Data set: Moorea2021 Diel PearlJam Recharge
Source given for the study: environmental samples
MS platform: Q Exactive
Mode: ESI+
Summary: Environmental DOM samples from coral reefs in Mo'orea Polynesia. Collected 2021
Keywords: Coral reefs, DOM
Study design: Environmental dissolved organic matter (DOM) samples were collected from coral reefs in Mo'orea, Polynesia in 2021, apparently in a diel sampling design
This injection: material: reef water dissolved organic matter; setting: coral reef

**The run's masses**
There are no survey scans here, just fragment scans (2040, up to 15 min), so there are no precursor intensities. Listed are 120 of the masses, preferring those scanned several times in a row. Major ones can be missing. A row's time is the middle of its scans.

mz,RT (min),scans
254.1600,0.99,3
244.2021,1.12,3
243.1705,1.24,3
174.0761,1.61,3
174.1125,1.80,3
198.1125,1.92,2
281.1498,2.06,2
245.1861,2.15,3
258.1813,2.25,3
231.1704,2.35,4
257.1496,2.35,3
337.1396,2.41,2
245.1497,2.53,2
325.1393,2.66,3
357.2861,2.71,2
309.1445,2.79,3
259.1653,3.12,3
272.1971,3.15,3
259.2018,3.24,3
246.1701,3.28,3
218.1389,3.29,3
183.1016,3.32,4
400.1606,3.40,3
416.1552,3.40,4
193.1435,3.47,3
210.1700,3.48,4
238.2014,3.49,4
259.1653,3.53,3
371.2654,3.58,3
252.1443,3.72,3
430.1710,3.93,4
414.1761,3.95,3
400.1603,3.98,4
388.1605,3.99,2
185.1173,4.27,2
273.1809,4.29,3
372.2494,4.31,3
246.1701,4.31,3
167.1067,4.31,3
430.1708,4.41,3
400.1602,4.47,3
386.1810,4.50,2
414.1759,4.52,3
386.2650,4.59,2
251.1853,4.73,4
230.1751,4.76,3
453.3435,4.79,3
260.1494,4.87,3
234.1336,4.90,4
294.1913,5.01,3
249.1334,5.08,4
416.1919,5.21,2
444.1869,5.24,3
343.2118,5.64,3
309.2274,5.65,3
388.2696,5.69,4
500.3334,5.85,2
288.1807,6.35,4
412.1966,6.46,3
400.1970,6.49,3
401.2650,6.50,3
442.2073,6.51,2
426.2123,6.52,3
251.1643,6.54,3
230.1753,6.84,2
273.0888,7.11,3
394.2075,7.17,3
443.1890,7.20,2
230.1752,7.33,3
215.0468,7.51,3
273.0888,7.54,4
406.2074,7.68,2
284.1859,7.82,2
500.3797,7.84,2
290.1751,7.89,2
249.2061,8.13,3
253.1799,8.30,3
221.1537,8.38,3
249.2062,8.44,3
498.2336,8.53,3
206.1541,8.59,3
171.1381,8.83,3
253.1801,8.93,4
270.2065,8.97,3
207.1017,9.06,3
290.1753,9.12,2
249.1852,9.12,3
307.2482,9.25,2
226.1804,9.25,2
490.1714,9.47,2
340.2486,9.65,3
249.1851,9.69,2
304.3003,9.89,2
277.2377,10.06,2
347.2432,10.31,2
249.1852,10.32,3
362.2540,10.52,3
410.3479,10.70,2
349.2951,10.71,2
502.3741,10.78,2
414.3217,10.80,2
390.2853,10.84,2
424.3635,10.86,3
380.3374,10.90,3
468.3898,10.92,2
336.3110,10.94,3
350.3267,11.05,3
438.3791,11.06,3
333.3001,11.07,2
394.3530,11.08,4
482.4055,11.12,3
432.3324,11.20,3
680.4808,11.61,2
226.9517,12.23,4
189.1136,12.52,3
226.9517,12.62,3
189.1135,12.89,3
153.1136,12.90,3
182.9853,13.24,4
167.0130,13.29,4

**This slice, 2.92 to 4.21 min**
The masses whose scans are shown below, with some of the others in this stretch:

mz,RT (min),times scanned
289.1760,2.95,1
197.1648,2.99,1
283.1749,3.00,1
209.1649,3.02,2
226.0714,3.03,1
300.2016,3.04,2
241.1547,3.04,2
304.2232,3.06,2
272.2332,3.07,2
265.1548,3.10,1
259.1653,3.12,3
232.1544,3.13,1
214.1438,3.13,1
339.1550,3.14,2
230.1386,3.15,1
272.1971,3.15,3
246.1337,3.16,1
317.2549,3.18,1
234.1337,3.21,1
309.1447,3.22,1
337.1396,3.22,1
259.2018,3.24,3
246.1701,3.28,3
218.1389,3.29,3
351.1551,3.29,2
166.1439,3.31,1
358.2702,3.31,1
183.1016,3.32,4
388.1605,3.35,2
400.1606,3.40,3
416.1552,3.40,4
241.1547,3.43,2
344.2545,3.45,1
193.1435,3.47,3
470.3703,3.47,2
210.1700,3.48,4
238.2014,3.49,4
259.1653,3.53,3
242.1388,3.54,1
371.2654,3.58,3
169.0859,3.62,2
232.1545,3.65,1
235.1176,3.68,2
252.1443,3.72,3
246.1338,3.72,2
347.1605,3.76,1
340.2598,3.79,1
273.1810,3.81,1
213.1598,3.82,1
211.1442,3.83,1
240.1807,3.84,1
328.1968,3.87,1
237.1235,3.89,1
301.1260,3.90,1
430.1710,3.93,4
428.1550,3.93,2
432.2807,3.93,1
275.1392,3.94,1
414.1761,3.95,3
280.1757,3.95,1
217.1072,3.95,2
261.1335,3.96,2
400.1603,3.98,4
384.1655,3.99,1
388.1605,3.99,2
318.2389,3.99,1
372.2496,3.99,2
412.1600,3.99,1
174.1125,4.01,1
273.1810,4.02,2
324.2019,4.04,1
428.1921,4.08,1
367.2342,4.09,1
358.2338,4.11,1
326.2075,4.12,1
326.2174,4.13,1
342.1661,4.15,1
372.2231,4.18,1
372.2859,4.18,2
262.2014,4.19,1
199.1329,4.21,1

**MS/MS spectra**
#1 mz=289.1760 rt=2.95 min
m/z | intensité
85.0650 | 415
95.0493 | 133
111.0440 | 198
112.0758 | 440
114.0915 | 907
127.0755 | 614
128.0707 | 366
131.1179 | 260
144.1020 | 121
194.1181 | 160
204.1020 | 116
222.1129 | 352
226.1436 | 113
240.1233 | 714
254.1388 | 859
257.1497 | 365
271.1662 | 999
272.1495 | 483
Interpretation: The ion is C13H25N2O5+. (p = 0.98)

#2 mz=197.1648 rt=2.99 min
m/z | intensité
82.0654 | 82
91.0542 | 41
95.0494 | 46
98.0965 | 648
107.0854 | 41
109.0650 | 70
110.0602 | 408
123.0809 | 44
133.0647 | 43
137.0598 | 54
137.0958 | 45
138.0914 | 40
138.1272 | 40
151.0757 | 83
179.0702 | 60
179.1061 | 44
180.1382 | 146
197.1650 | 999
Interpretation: The ion is C11H21N2O+. (p = 0.99)

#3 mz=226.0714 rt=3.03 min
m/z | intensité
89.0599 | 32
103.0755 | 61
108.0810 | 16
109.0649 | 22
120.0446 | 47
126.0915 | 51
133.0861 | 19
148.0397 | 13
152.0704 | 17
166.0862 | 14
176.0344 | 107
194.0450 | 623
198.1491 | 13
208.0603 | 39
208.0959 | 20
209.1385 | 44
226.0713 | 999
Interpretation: Ion C10H12NO5+, likely [M+H]+ of C10H11NO5; structure open. (p = 0.97)

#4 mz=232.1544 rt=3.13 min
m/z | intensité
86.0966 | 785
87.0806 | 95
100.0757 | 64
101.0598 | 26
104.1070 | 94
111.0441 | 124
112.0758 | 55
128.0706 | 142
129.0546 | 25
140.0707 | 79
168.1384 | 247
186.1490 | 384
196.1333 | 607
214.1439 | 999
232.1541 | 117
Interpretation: Fragments: 214.1439 C11H20NO3+, 196.1333 C11H18NO2+, 86.0966 C5H12N+. The ion is C11H22NO4+. (p = 1.00)

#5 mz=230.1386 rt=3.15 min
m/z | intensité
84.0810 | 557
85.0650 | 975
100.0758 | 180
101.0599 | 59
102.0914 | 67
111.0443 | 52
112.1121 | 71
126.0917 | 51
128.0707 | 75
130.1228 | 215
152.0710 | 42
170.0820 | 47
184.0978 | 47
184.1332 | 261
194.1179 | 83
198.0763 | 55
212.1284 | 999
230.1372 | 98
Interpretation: Ion C11H20NO4+, likely [M+H]+ of C11H19NO4; structure open. (p = 0.95)

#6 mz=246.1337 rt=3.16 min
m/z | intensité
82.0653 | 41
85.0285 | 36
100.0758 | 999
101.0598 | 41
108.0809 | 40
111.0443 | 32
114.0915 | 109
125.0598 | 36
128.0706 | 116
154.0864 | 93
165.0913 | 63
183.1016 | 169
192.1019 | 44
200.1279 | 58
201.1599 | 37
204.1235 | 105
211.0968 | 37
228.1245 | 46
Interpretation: Ion C11H20NO5+, likely [M+H]+ of C11H19NO5; structure open. (p = 0.87)

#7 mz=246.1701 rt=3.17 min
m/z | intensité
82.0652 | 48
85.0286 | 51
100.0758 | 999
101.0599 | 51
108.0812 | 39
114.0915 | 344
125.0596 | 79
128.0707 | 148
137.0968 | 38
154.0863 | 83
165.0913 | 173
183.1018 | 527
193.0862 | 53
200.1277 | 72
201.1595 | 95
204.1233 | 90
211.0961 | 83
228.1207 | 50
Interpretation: Assigned product ions: 183.1018 C10H15O3+, 165.0913 C10H13O2+, 114.0915 C6H12NO+, 100.0758 C5H10NO+. The ion is C12H24NO4+. (p = 1.00)

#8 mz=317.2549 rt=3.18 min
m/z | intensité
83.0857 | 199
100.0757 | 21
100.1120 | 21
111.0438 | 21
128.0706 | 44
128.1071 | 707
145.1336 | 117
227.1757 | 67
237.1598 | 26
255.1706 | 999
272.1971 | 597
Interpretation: Neutral losses: C2H7N to 272.1971. Formula candidates: C15H33N4O3+, score 0.57. Top candidate: [M+H]+ of C15H32N4O3. Under C15H33N4O3+: fragment formulas: 272.1971 C13H26N3O3+, 128.1071 C7H14NO+, 83.0857 C6H11+.

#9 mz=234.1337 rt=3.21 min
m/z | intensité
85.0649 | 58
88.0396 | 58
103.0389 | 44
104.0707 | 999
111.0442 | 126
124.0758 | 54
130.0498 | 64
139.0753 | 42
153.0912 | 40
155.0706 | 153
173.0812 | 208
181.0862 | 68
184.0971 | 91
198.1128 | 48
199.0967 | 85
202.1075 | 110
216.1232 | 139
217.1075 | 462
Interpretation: Peaks explained: 217.1075 C10H17O5+, 173.0812 C8H13O4+, 155.0706 C8H11O3+, 104.0707 C4H10NO2+. Ion C10H20NO5+, likely [M+H]+ of C10H19NO5; structure open. (p = 0.98). Class: Carboxylic acids and derivatives.
Possible structures for C10H19NO5 [M+H]+ (probability):
  Methyl pantothenate, COC(=O)CCNC(=O)C(O)C(C)(C)CO, p=43%
  other, p=57%

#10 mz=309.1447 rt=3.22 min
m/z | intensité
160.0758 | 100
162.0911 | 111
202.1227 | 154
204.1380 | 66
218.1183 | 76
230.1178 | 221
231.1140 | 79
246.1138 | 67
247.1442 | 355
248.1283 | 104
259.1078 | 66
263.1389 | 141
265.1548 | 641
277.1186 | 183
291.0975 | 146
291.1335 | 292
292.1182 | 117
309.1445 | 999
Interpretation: The ion is C15H21N2O5+. (p = 1.00)

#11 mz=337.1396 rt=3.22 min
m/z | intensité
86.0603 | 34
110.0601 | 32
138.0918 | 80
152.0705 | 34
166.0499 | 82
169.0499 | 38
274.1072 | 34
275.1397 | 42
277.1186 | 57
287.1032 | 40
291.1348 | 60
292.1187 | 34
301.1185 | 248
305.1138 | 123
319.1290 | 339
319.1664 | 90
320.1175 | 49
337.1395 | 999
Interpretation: Fragment formulas: 319.1290 C16H19N2O5+, 305.1138 C15H17N2O5+, 301.1185 C16H17N2O4+, 291.1348 C15H19N2O4+, 166.0499 C8H8NO3+, 138.0918 C8H12NO+. Ion formula probably C16H21N2O6+. (p = 0.76)

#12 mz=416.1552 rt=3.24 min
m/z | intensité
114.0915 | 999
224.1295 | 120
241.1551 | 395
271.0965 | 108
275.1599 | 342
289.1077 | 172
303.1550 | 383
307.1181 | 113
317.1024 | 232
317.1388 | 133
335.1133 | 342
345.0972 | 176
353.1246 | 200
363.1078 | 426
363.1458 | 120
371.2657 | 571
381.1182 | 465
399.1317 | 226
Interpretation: Fragments: 381.1182 C18H21O9+, 363.1078 C18H19O8+, 353.1246 C17H21O8+, 345.0972 C18H17O7+, 335.1133 C17H19O7+, 317.1024 C17H17O6+. The ion is C18H26NO10+. (p = 1.00)

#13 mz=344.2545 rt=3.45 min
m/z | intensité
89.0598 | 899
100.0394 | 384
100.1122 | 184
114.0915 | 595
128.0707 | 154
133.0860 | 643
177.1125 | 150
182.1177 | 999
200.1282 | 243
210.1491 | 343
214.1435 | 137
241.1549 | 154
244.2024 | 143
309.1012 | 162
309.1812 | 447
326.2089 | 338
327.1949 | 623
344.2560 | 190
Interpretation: Ion C17H34N3O4+, likely [M+H]+ of C17H33N3O4; structure open. (p = 0.84) Class: Fatty Acyls. This scan alone may not settle the call.

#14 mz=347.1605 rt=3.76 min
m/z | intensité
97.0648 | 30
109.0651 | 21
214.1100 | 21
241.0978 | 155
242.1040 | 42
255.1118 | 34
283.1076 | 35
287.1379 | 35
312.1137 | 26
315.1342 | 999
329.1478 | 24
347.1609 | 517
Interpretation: Neutral losses: CH4O to 315.1342. Tentatively COc1cc(-c2nc3c(n2O)C(=O)CC(C)(C)C3)cc(OC)c1OC or a related isomer (C18H22N2O5, [M+H]+). (p = 0.51)

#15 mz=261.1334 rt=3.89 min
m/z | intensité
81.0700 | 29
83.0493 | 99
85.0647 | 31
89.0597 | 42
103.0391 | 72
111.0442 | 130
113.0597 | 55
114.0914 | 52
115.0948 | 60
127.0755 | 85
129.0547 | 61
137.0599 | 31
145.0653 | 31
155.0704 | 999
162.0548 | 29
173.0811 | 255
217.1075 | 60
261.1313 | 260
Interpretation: Likely magnesium adduct ion: MgC12H19N3O2+. (p = 0.65)

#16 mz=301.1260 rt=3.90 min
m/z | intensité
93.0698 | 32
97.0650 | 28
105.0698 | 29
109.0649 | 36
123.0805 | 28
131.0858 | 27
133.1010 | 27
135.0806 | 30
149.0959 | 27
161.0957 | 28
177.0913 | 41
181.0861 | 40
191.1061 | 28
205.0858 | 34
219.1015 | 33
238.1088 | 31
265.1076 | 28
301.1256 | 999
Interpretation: Ion C12H22NaO7+, likely [M+Na]+ of C12H22O7; structure open. This ion alone may not settle the call. (p = 0.89)

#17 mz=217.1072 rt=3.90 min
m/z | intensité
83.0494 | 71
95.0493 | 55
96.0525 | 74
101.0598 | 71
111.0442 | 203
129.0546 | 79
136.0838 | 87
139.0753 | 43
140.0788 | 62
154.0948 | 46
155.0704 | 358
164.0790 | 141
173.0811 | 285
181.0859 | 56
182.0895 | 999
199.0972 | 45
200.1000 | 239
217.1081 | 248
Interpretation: Ion formula probably C10H17O5+. This scan alone may not settle the call. Some main peaks are unassigned, so the spectrum may be mixed.

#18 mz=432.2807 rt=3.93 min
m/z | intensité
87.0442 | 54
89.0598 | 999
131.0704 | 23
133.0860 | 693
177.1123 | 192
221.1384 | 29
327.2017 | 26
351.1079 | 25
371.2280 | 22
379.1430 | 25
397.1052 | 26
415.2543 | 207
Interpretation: Neutral losses: NH3 to 415.2543. Likely Nonaethylene glycol, OCCOCCOCCOCCOCCOCCOCCOCCOCCO (C18H38O10, [M+NH4]+). (p = 0.87). Class: Organooxygen compounds.
Possible structures for C18H38O10 [M+NH4]+ (probability):
  Nonaethylene glycol, OCCOCCOCCOCCOCCOCCOCCOCCOCCO, p=87%
  other, p=13%

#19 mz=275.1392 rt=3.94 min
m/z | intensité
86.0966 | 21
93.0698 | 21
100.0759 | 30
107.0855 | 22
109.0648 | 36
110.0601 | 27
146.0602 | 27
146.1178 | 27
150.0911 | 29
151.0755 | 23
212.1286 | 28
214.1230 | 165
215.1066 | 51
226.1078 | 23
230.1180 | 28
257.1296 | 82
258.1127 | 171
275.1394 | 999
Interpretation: Neutral losses: NH3 to 258.1127, H2O to 257.1296, CH3NO to 230.1180. The ion is C15H19N2O3+. This scan alone may not settle the call. (p = 0.97)

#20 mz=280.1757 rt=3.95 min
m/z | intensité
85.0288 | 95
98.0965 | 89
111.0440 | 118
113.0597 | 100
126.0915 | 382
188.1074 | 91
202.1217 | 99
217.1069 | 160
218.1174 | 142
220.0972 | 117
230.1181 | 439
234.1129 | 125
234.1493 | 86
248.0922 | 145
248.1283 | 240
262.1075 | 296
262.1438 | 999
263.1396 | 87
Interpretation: The ion is C12H26NO6+. This scan alone may not settle the call.

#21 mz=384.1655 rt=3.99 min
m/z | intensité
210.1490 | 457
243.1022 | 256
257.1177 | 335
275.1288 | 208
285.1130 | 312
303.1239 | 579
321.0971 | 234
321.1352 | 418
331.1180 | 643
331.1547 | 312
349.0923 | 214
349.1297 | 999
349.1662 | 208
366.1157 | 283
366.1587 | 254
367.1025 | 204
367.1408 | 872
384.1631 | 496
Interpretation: Neutral losses: H2O + NH3 to 349.1297. Fragment formulas: 331.1180 C18H19O6+, 303.1239 C17H19O5+. The ion is C18H26NO8+. (p = 1.00)

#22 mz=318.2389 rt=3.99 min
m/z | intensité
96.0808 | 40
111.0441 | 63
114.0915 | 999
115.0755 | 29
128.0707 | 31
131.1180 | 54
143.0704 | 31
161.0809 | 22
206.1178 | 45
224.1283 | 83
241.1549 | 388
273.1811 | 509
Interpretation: Neutral losses: C2H7N to 273.1811. Ion C15H32N3O4+, likely [M+NH4]+ of C15H28N2O4; structure open. (p = 0.75)

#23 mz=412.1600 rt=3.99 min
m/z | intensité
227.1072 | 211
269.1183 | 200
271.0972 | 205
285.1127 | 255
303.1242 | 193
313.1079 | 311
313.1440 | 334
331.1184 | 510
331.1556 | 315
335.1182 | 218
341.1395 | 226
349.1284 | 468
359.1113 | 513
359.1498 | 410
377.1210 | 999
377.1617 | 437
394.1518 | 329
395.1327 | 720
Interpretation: Neutral losses: NH3 to 395.1327. Fragment formulas: 349.1284 C18H21O7+, 331.1184 C18H19O6+, 313.1079 C18H17O5+, 285.1127 C17H17O4+. Ion C19H26NO9+, likely [M+NH4]+ of C19H22O9; structure open.

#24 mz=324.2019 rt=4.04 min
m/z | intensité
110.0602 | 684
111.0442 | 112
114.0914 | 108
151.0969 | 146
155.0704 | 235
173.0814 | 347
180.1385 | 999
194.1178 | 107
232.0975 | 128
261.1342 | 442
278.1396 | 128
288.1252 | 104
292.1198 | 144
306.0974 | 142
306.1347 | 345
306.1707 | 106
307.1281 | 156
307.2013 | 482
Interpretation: The ion is C14H30NO7+. This scan alone may not settle the call. (p = 0.95)

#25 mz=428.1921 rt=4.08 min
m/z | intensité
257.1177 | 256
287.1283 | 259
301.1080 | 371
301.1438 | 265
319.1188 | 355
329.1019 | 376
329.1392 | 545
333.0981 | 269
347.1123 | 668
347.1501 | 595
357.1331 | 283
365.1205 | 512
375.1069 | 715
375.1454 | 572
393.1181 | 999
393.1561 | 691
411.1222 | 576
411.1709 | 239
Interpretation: Neutral losses: H2O + NH3 to 393.1561. Ion C20H30NO9+, likely [M+NH4]+ of C20H26O9; structure open. (p = 0.95)

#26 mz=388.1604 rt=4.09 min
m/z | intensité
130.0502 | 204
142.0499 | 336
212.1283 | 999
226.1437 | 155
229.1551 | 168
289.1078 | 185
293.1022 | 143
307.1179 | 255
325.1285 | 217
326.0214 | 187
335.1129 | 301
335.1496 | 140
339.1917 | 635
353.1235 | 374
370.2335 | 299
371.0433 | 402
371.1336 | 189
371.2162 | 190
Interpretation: Neutral losses: NH3 to 371.1336, H2O + NH3 to 353.1235, C6H8O6 to 212.1283. Assigned product ions: 353.1235 C17H21O8+, 212.1283 C11H18NO3+, 142.0499 C6H8NO3+. Ion formula probably C17H26NO9+. (p = 0.89)

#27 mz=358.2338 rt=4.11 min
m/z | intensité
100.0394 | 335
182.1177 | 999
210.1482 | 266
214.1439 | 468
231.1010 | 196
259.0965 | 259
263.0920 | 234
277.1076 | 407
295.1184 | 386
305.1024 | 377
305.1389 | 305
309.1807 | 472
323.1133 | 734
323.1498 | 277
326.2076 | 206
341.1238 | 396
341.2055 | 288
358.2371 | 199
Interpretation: Neutral losses: CH4O to 326.2076. The ion is C17H32N3O5+. This scan alone may not settle the call.

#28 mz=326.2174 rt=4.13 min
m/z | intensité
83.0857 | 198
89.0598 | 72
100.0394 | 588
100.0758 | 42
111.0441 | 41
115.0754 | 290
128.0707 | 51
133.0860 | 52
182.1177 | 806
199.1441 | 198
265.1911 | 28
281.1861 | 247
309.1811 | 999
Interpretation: The ion is C14H32NO7+.

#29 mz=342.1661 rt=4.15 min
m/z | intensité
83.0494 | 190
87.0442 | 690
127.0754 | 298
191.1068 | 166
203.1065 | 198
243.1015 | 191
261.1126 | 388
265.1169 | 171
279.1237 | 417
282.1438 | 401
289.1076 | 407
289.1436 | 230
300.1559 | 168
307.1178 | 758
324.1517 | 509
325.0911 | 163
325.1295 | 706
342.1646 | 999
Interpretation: Neutral losses: C2H2O to 300.1559. The ion is C15H24N3O6+. This scan alone may not settle the call.

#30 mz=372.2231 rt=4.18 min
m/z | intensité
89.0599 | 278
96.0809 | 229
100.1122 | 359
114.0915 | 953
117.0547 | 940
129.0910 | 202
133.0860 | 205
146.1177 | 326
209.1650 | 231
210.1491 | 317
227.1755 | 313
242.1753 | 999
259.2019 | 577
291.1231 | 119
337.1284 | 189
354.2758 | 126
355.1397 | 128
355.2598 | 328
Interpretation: The ion is C15H34NO9+. (p = 0.97) Class: Carboxylic acids and derivatives. This scan alone may not settle the call.

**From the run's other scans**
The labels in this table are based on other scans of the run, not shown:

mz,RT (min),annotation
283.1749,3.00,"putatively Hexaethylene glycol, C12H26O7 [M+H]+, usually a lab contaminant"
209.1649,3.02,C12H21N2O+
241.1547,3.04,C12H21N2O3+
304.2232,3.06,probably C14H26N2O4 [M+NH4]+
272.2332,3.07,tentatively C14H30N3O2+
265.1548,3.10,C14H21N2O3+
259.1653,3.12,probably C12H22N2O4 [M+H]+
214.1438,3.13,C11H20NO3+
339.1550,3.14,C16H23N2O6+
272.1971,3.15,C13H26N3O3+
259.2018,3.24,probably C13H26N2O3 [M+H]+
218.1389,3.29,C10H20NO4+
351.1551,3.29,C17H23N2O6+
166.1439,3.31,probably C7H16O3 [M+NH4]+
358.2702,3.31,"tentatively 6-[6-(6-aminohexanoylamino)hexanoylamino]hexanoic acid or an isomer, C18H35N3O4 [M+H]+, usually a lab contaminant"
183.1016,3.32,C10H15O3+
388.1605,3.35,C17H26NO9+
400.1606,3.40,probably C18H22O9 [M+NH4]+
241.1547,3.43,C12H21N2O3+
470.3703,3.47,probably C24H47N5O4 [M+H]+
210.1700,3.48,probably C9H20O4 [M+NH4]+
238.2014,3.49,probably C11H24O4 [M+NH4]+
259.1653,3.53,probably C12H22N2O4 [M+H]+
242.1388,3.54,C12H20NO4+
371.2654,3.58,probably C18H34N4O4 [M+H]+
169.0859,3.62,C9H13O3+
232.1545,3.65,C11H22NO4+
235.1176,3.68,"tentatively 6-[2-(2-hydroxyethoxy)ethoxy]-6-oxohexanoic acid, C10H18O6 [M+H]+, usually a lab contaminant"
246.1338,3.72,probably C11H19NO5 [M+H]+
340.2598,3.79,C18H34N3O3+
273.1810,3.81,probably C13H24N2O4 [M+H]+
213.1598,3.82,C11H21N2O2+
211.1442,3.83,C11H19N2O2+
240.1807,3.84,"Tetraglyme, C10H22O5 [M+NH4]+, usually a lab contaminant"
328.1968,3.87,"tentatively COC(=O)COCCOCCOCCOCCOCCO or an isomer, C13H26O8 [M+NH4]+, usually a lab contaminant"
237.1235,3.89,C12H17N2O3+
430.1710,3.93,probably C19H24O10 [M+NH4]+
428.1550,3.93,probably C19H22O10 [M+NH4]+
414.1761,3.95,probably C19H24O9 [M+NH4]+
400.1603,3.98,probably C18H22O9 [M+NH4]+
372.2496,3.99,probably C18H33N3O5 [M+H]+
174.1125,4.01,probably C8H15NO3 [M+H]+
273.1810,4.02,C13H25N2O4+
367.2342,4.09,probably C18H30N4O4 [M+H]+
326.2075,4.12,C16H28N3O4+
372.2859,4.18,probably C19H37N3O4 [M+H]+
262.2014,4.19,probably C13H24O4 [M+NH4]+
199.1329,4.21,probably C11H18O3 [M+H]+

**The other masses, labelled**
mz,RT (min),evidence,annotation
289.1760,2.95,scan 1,C13H25N2O5+
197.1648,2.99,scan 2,C11H21N2O+
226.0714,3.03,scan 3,probably C10H11NO5 [M+H]+
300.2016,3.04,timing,"probably [M+NH4]+ of the molecule that gives 283.1749 (putatively Hexaethylene glycol), usually a lab contaminant"
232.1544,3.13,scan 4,C11H22NO4+
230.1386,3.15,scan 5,probably C11H19NO4 [M+H]+
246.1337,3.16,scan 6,probably C11H19NO5 [M+H]+
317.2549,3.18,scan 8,unknown
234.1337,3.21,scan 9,probably C10H19NO5 [M+H]+
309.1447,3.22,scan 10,C15H21N2O5+
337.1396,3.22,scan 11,tentatively C16H21N2O6+
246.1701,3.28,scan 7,C12H24NO4+
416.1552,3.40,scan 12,C18H26NO10+
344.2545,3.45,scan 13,probably C17H33N3O4 [M+H]+
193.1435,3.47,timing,probably [M+H]+ of the molecule that gives 210.1700 (C9H20O4)
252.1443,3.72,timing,"probably [M+NH4]+ of the molecule that gives 235.1176 (C10H18O6), usually a lab contaminant"
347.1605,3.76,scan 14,"tentatively COc1cc(-c2nc3c(n2O)C(=O)CC(C)(C)C3)cc(OC)c1OC or an isomer, C18H22N2O5 [M+H]+"
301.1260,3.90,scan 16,probably C12H22O7 [M+Na]+
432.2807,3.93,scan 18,"likely Nonaethylene glycol, C18H38O10 [M+NH4]+, usually a lab contaminant"
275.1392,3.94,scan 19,probably C15H19N2O3+
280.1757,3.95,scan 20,probably C12H26NO6+
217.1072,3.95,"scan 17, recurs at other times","tentatively C10H17O5+ (the spectrum may be mixed) (perhaps background, or a peak's tail)"
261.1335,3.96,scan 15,probably a magnesium adduct ion
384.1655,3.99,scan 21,C18H26NO8+
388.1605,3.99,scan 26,tentatively C17H26NO9+
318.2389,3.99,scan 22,probably C15H28N2O4 [M+NH4]+
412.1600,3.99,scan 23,probably C19H22O9 [M+NH4]+
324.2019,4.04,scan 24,probably C14H30NO7+
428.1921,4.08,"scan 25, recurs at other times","probably C20H26O9 [M+NH4]+ (perhaps background, or a peak's tail)"
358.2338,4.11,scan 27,probably C17H32N3O5+
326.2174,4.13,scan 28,probably C14H32NO7+
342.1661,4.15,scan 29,probably C15H24N3O6+
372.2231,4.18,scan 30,probably C15H34NO9+

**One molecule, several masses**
- At 3.00 min, 2 masses probably come from one molecule, putatively Hexaethylene glycol (C12H26O7), usually a lab contaminant: 283.1749 [M+H]+ and 300.2016 [M+NH4]+.
- At 3.48 min, 2 masses probably come from one molecule, C9H20O4: 210.1700 [M+NH4]+ and 193.1435 [M+H]+.
- At 3.68 min, 2 masses probably come from one molecule, tentatively 6-[2-(2-hydroxyethoxy)ethoxy]-6-oxohexanoic acid (C10H18O6), usually a lab contaminant: 235.1176 [M+H]+ and 252.1443 [M+NH4]+.